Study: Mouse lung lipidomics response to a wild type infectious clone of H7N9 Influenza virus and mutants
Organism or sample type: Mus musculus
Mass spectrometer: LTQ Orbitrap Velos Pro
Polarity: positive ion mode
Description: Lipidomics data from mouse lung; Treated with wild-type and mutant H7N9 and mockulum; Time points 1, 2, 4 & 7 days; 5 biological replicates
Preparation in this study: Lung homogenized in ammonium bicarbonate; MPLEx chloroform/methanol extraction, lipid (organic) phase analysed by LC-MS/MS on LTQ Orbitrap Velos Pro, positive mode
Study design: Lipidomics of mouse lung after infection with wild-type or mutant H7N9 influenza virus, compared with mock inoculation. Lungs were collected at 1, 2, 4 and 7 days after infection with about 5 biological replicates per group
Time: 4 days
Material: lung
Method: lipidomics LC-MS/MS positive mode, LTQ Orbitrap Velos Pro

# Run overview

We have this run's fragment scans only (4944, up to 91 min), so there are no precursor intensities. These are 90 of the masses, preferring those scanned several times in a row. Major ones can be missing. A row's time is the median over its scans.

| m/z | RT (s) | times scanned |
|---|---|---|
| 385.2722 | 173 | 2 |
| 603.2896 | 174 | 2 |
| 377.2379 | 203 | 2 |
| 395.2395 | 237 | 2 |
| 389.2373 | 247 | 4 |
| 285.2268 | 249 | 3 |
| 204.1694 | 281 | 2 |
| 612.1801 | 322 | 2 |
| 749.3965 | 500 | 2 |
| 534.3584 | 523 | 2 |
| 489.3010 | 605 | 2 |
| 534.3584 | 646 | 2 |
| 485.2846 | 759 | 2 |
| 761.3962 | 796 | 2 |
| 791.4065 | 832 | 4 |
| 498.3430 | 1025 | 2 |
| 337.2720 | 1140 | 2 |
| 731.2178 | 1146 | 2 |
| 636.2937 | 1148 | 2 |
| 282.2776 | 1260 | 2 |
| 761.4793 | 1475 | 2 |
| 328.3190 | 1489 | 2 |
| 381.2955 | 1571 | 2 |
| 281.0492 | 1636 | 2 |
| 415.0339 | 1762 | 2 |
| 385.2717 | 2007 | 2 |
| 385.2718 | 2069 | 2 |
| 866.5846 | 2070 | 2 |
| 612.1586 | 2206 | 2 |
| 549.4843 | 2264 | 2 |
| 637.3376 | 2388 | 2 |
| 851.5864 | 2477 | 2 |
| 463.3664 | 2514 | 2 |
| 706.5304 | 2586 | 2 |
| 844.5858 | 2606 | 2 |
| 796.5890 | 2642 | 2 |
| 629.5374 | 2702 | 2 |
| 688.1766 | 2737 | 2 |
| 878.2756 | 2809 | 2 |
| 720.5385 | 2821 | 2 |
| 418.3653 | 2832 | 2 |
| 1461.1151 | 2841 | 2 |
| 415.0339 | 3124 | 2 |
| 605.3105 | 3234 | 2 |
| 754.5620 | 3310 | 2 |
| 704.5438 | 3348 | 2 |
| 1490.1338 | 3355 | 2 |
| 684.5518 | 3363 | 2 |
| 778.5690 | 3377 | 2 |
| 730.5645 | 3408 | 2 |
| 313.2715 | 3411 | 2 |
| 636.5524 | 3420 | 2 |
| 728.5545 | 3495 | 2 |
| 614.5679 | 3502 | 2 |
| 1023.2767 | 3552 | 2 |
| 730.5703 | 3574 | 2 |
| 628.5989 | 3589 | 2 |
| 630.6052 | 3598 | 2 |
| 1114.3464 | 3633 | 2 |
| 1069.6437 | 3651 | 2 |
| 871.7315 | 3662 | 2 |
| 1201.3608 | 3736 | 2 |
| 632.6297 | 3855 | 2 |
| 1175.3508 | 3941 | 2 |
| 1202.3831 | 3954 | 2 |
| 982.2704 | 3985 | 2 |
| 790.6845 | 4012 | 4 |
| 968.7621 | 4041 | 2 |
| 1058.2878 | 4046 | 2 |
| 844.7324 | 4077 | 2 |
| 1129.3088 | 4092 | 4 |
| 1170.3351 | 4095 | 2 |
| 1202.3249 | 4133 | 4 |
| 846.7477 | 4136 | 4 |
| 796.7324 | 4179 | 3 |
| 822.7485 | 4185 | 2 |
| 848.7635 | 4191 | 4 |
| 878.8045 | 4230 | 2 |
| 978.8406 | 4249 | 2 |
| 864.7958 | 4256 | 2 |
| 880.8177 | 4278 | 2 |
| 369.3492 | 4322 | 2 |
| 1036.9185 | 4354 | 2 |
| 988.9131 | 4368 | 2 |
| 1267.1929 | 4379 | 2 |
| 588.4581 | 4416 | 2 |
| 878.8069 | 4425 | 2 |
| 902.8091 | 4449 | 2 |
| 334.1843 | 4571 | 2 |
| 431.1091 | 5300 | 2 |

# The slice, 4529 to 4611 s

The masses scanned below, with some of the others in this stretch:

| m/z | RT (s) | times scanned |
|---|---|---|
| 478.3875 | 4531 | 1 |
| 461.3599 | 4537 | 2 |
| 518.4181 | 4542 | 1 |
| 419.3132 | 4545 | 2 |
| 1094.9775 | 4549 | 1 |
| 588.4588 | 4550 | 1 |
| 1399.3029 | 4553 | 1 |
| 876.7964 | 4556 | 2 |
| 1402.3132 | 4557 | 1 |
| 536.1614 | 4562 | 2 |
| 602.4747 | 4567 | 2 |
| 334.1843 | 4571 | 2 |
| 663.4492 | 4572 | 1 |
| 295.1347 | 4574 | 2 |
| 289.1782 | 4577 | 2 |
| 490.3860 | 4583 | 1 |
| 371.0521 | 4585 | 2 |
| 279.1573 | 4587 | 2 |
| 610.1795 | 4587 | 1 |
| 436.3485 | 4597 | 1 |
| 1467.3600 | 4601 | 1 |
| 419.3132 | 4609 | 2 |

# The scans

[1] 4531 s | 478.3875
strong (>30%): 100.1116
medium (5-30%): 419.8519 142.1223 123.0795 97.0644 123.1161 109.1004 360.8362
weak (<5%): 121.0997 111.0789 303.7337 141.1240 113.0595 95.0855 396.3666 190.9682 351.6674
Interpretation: Small ions: 142.1223 C8H16NO+, 123.1161 C9H15+, 123.0795 C8H11O+, 109.1004 C8H13+, 100.1116 C6H14N+, 97.0644 C6H9O+. Tentative formulas, best first: C29H52NO4+, score 0.42.

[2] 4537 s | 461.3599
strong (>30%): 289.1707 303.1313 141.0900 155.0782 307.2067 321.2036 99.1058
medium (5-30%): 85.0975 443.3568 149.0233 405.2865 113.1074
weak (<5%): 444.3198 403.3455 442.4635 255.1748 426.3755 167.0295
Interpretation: Ion formula probably C29H49O4+. Some main peaks are unassigned, so the spectrum may be mixed.

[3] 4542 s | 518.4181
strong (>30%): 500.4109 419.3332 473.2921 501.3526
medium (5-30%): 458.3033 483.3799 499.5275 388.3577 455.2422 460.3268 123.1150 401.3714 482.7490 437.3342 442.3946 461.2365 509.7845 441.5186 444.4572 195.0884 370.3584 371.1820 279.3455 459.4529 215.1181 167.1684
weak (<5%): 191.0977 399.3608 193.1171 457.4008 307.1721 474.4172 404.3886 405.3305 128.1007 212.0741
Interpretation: Ion formula probably C32H56NO4+. This scan alone may not settle the call.

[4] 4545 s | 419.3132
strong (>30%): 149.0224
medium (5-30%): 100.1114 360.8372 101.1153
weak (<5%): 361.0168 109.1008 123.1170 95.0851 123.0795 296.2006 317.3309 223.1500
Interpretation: C26H43O4+; most likely C26H42O4 as [M+H]+. No structure assigned. Confidence 0.97. Likely class: Benzene and substituted derivatives.
Annotated peaks: 149.0224 C8H5O3+

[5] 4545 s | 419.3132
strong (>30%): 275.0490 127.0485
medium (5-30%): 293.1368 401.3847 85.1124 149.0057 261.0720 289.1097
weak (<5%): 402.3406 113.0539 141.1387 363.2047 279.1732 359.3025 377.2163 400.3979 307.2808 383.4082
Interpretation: Ion formula C26H43O4+; adduct and structure open. This scan alone may not settle the call. Some main peaks are unassigned, so the spectrum may be mixed.

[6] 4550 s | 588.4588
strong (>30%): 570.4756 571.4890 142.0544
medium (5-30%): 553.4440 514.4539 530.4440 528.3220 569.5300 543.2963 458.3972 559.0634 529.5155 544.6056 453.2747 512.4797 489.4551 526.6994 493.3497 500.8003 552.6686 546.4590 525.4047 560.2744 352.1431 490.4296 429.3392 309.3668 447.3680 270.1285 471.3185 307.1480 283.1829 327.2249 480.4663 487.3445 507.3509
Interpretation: Ion formula probably C36H62NO5+.

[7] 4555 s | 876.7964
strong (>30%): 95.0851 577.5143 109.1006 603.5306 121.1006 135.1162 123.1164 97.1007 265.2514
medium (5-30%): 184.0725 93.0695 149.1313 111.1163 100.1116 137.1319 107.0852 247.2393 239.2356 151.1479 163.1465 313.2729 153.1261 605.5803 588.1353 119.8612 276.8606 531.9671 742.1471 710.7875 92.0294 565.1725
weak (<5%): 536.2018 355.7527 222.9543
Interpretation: Ion formula C55H106NO6+; adduct and structure open. Confidence 1.00.
Annotated peaks: 603.5306 C39H71O4+ | 577.5143 C37H69O4+ | 313.2729 C19H37O3+ | 265.2514 C18H33O+ | 239.2356 C16H31O+ | 163.1465 C12H19+ | 153.1261 C10H17O+ | 151.1479 C11H19+ | 149.1313 C11H17+ | 137.1319 C10H17+ | 135.1162 C10H15+ | 123.1164 C9H15+ | 121.1006 C9H13+ | 111.1163 C8H15+ | 109.1006 C8H13+ | 107.0852 C8H11+ | 97.1007 C7H13+ | 95.0851 C7H11+ | 93.0695 C7H9+

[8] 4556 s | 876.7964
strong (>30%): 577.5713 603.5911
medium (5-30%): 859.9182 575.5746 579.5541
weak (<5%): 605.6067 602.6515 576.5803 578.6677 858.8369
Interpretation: Ion formula C55H106NO6+; adduct and structure open. This scan alone may not settle the call.

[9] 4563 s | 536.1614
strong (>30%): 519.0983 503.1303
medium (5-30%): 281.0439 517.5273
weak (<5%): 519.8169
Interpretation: Reads as siloxane background ion. This scan alone may not settle the call. Confidence 0.93.

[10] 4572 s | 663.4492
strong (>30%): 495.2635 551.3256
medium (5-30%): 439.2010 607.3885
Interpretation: [M+H]+ of C42H63O4P, probably Tris(2,4-di-tert-butylphenyl)phosphate, CC(C)(C)c1ccc(OP(=O)(Oc2ccc(C(C)(C)C)cc2C(C)(C)C)Oc2ccc(C(C)(C)C)cc2C(C)(C)C)c(C(C)(C)C)c1. Confidence 0.80. Likely class: Organic phosphoric acids and derivatives.
Chance of each structure for C42H63O4P [M+H]+: Tris(2,4-di-tert-butylphenyl)phosphate, CC(C)(C)c1ccc(OP(=O)(Oc2ccc(C(C)(C)C)cc2C(C)(C)C)Oc2ccc(C(C)(C)C)cc2C(C)(C)C)c(C(C)(C)C)c1, p=80% | tris(3,5-ditert-butylphenyl) phosphate, CC(C)(C)c1cc(OP(=O)(Oc2cc(C(C)(C)C)cc(C(C)(C)C)c2)Oc2cc(C(C)(C)C)cc(C(C)(C)C)c2)cc(C(C)(C)C)c1, p=4% | something else, p=16%
Annotated peaks: 607.3885 C38H56O4P+ | 551.3256 C34H48O4P+ | 495.2635 C30H40O4P+ | 439.2010 C26H32O4P+

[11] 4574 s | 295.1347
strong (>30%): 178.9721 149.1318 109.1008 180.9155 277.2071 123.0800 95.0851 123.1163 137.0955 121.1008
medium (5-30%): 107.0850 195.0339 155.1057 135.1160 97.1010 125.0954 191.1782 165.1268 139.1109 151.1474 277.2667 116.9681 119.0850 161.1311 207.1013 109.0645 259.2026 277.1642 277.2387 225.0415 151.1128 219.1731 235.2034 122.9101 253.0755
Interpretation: Small ions: 165.1268 C11H17O+, 161.1311 C12H17+, 155.1057 C9H15O2+, 151.1474 C11H19+, 149.1318 C11H17+, 139.1109 C9H15O+, 137.0955 C9H13O+, 135.1160 C10H15+, 125.0954 C8H13O+, 123.1163 C9H15+, 123.0800 C8H11O+, 121.1008 C9H13+, 119.0850 C9H11+, 109.1008 C8H13+, 109.0645 C7H9O+, 107.0850 C8H11+, 97.1010 C7H13+, 95.0851 C7H11+.

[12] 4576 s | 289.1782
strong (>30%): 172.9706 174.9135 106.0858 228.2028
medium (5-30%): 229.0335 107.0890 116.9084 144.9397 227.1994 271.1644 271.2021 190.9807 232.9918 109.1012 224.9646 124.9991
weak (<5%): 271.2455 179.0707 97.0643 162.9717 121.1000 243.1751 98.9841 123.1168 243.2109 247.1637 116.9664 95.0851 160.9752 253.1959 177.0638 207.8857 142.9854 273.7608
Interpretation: Small ions: 109.1012 C8H13+.

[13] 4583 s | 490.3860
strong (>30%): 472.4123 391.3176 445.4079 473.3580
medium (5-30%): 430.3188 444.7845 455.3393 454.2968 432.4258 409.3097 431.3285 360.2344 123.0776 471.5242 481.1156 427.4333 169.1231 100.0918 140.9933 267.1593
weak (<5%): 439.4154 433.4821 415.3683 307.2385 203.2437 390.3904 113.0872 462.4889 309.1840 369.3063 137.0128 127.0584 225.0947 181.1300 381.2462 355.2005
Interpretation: Ion formula probably C30H52NO4+.

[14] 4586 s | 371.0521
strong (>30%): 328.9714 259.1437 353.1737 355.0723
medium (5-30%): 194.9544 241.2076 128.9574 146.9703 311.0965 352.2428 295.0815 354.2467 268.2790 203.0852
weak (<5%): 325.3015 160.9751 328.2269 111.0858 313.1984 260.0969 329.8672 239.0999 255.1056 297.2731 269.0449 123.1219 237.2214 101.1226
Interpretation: Reads as metal adduct ion. This scan alone may not settle the call. Confidence 0.76.

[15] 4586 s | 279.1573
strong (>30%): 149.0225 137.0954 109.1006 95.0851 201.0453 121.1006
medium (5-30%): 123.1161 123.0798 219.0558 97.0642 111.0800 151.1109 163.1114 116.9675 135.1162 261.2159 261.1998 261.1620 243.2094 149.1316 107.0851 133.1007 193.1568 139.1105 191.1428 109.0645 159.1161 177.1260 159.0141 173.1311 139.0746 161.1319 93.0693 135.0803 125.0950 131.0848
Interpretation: C16H23O4+; most likely C16H22O4 as [M+H]+. No structure assigned. Confidence 1.00. Likely class: Benzene and substituted derivatives.
Chance of each structure for C16H22O4 [M+H]+: Dibutyl phthalate, CCCCOC(=O)c1ccccc1C(=O)OCCCC, p=20% | Diisobutyl phthalate, CC(C)COC(=O)c1ccccc1C(=O)OCC(C)C, p=6% | MEHP, CCCCC(CC)COC(=O)c1ccccc1C(=O)O, p=3% | something else, p=71%
Annotated peaks: 193.1568 C13H21O+ | 191.1428 C13H19O+ | 177.1260 C12H17O+ | 173.1311 C13H17+ | 163.1114 C11H15O+ | 161.1319 C12H17+ | 159.1161 C12H15+ | 151.1109 C10H15O+ | 149.1316 C11H17+ | 149.0225 C8H5O3+ | 139.1105 C9H15O+ | 139.0746 C8H11O2+ | 137.0954 C9H13O+ | 135.1162 C10H15+ | 135.0803 C9H11O+ | 133.1007 C10H13+ | 131.0848 C10H11+ | 125.0950 C8H13O+ | 123.1161 C9H15+ | 123.0798 C8H11O+ | 121.1006 C9H13+ | 111.0800 C7H11O+ | 109.1006 C8H13+ | 109.0645 C7H9O+ | 107.0851 C8H11+ | 97.0642 C6H9O+ | 95.0851 C7H11+ | 93.0693 C7H9+

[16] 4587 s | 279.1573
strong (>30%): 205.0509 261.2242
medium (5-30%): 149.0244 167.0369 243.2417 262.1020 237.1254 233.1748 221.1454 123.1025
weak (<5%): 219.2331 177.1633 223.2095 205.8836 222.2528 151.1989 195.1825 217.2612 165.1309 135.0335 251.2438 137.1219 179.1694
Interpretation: Ion formula C16H23O4+; adduct and structure open. This scan alone may not settle the call. Some main peaks are unassigned, so the spectrum may be mixed.

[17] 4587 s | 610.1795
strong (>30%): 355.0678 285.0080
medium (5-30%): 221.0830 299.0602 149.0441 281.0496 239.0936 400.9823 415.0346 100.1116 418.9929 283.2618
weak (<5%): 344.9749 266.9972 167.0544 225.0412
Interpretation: Small ions: 149.0441 C5H9O5+, 100.1116 C6H14N+.

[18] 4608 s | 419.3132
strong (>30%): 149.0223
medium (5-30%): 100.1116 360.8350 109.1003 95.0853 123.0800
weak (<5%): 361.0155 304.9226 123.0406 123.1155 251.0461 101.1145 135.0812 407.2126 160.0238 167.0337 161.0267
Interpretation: C26H43O4+; most likely C26H42O4 as [M+H]+. No structure assigned. Confidence 0.97. Likely class: Benzene and substituted derivatives.
Annotated peaks: 149.0223 C8H5O3+ | 123.0800 C8H11O+ | 109.1003 C8H13+ | 95.0853 C7H11+

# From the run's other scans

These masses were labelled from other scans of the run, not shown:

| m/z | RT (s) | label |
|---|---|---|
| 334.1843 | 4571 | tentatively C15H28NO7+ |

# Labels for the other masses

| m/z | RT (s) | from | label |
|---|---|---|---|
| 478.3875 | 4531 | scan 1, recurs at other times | unknown (perhaps background, or a peak's tail) |
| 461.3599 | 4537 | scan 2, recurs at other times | tentatively C29H49O4+ (the spectrum may be mixed) (perhaps background, or a peak's tail) |
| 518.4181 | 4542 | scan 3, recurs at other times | tentatively C32H56NO4+ (perhaps background, or a peak's tail) |
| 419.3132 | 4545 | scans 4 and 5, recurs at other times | probably C26H42O4 [M+H]+ (perhaps background, or a peak's tail) |
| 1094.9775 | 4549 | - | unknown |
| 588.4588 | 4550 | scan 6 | tentatively C36H62NO5+ |
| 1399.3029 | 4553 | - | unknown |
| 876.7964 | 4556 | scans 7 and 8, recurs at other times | C55H106NO6+ (perhaps background, or a peak's tail) |
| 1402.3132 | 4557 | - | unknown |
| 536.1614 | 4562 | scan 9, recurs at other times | probably a siloxane background ion (perhaps background, or a peak's tail) |
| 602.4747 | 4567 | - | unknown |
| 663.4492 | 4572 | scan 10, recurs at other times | likely Tris(2,4-di-tert-butylphenyl)phosphate, C42H63O4P [M+H]+, usually a lab contaminant (perhaps background, or a peak's tail) |
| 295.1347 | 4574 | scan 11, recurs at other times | unknown (perhaps background, or a peak's tail) |
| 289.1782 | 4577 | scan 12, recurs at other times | unknown (perhaps background, or a peak's tail) |
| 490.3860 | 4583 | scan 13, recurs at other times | tentatively C30H52NO4+ (perhaps background, or a peak's tail) |
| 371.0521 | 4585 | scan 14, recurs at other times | probably a metal adduct ion (perhaps background, or a peak's tail) |
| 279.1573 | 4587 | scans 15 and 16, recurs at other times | probably C16H22O4 [M+H]+ (perhaps background, or a peak's tail) |
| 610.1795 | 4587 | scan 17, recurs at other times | unknown (perhaps background, or a peak's tail) |
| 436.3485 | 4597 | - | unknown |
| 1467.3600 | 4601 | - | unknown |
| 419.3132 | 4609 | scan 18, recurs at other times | probably C26H42O4 [M+H]+ (perhaps background, or a peak's tail) |